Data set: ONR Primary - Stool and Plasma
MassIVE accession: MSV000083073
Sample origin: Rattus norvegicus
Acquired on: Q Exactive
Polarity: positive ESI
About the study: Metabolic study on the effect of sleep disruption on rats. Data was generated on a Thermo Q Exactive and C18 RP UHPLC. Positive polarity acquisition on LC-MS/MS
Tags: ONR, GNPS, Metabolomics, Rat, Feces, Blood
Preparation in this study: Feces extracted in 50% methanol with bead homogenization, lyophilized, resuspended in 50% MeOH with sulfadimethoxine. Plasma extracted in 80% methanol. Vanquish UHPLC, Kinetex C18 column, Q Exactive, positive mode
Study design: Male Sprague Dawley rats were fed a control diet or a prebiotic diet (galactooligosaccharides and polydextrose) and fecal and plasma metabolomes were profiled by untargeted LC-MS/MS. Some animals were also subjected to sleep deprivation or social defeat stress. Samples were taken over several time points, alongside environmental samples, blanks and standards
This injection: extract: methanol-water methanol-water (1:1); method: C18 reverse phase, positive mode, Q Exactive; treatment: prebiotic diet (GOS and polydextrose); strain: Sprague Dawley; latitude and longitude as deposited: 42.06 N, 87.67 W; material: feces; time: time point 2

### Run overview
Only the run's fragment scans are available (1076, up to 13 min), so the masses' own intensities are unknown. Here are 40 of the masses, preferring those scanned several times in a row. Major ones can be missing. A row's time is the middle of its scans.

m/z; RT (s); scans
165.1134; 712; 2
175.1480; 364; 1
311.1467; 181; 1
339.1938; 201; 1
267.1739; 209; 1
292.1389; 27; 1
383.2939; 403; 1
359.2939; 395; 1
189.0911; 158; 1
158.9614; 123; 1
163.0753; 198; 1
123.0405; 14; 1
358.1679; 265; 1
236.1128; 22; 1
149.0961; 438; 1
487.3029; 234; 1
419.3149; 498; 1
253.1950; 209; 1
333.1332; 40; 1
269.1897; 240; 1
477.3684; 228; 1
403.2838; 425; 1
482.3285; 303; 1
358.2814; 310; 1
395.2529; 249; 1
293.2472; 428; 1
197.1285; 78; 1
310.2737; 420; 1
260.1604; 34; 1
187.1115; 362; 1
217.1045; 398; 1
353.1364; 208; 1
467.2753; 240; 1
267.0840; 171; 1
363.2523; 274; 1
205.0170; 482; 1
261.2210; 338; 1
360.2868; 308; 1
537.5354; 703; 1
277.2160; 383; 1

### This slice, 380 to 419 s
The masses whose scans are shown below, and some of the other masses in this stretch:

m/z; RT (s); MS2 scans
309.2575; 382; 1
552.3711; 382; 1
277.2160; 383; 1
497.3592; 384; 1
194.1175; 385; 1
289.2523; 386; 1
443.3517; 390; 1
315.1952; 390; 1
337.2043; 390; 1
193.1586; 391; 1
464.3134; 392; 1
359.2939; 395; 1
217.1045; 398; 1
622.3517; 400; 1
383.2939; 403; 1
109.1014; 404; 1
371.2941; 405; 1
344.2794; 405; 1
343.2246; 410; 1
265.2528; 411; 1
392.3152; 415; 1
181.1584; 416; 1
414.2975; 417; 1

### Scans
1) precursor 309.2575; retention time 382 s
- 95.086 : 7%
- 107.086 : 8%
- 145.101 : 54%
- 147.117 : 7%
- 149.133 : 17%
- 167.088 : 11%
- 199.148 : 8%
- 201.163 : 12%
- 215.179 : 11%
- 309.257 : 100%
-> Best ion formula, uncertain: C23H33+.
Annotated peaks:
95.086 C7H11+
107.086 C8H11+
145.101 C11H13+ (C12H20 lost)
147.117 C11H15+ (C12H18 lost)
149.133 C11H17+ (C12H16 lost)
199.148 C15H19+ (C8H14 lost)
201.163 C15H21+ (C8H12 lost)
215.179 C16H23+ (C7H10 lost)
309.257 precursor

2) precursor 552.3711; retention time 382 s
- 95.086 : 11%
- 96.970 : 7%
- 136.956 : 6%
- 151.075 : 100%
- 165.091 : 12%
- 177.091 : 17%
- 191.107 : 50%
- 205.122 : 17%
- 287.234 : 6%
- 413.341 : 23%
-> Best ion formula, uncertain: C25H55NNaO10+. Another ion of the same compound would help confirm this.
Annotated peaks:
95.086 C7H11+
151.075 C9H11O2+
165.091 C10H13O2+
177.091 C11H13O2+
191.107 C12H15O2+
205.122 C13H17O2+

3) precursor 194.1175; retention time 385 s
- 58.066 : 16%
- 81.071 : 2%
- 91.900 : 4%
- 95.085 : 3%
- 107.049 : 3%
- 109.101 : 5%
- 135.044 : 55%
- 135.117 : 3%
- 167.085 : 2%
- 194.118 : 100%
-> Tentatively (4-carboxyphenyl)methyl-trimethylazanium, C[N+](C)(C)Cc1ccc(C(=O)O)cc1 (C11H16NO2, [M]+).
Annotated peaks:
58.066 C3H8N+ (C8H8O2 lost)
95.085 C7H11+ (C4H5NO2 lost)
107.049 C7H7O+ (C4H9NO lost)
109.101 C8H13+ (C3H3NO2 lost)
135.044 C8H7O2+ (C3H9N lost)
135.117 C10H15+ (CHNO2 lost)
194.118 precursor
Candidates for C11H16NO2 [M]+, with the chance of each:
(4-carboxyphenyl)methyl-trimethylazanium, C[N+](C)(C)Cc1ccc(C(=O)O)cc1 (0.56)
(3-carboxyphenyl)methyl-trimethylazanium, C[N+](C)(C)Cc1cccc(C(=O)O)c1 (0.06)
not listed (0.38)

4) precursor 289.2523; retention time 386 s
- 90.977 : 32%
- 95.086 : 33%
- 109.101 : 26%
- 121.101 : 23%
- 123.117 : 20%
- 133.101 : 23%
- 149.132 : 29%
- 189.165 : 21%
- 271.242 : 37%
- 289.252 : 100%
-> Composition C20H33O+; not identified further.
Annotated peaks:
95.086 C7H11+ (C13H22O lost)
109.101 C8H13+ (C12H20O lost)
121.101 C9H13+ (C11H20O lost)
123.117 C9H15+ (C11H18O lost)
133.101 C10H13+ (C10H20O lost)
149.132 C11H17+ (C9H16O lost)
189.165 C14H21+ (C6H12O lost)
271.242 C20H31+ (H2O lost)
289.252 precursor

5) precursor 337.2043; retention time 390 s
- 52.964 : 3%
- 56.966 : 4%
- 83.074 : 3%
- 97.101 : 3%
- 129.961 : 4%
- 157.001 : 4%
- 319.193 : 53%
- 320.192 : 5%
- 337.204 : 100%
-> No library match. Tentative formulas, best first: C19H30ClN2O+ 0.27. Low-mass fragments fit 97.101 C7H13+.

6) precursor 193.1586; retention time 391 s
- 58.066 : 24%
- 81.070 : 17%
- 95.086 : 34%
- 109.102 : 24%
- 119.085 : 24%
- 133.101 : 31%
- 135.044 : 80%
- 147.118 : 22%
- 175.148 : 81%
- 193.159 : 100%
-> Ion C13H21O+, likely [M+H]+ of C13H20O; structure open.
Annotated peaks:
81.070 C6H9+ (C7H12O lost)
95.086 C7H11+ (C6H10O lost)
109.102 C8H13+ (C5H8O lost)
119.085 C9H11+ (C4H10O lost)
133.101 C10H13+ (C3H8O lost)
147.118 C11H15+ (C2H6O lost)
175.148 C13H19+ (H2O lost)
193.159 precursor

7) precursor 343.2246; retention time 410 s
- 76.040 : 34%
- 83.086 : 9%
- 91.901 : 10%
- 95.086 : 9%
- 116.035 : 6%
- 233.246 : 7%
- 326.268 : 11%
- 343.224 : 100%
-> Composition C20H32NaO3+; not identified further. Another ion of the same compound would help confirm this.

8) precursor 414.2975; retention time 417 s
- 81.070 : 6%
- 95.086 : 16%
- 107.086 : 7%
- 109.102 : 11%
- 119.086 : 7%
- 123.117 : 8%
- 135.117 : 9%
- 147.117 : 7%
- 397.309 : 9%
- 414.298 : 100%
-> Ion C24H41NNaO3+, likely [M+Na]+ of C24H41NO3; structure open. Another ion of the same compound would help confirm this.
Annotated peaks:
81.070 C6H9+
95.086 C7H11+
107.086 C8H11+
109.102 C8H13+
119.086 C9H11+
123.117 C9H15+
135.117 C10H15+
147.117 C11H15+
414.298 precursor

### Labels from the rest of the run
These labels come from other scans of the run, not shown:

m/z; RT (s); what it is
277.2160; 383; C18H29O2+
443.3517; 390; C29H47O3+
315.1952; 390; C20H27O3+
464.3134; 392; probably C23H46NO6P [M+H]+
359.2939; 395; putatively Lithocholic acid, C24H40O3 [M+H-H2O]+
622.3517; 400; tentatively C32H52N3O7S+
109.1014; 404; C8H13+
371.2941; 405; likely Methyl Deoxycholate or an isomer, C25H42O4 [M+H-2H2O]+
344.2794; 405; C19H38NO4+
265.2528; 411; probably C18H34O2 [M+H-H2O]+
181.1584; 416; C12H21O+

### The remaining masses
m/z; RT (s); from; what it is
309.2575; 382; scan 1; tentatively C23H33+
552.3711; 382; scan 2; tentatively C25H55NNaO10+
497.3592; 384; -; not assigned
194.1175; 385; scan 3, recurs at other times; tentatively (4-carboxyphenyl)methyl-trimethylazanium, C11H16NO2 [M]+, usually a lab contaminant (perhaps background, or a peak's tail)
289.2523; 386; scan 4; C20H33O+
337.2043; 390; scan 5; not assigned
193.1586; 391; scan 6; probably C13H20O [M+H]+
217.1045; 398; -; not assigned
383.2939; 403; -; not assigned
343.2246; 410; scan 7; probably C20H32NaO3+
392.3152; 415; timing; probably [M+H]+ of the molecule that gives 414.2975 (C24H41NO3)
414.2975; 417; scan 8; probably C24H41NO3 [M+Na]+

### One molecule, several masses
- At 417 s, 2 masses probably come from one molecule, C24H41NO3: 414.2975 [M+Na]+ and 392.3152 [M+H]+.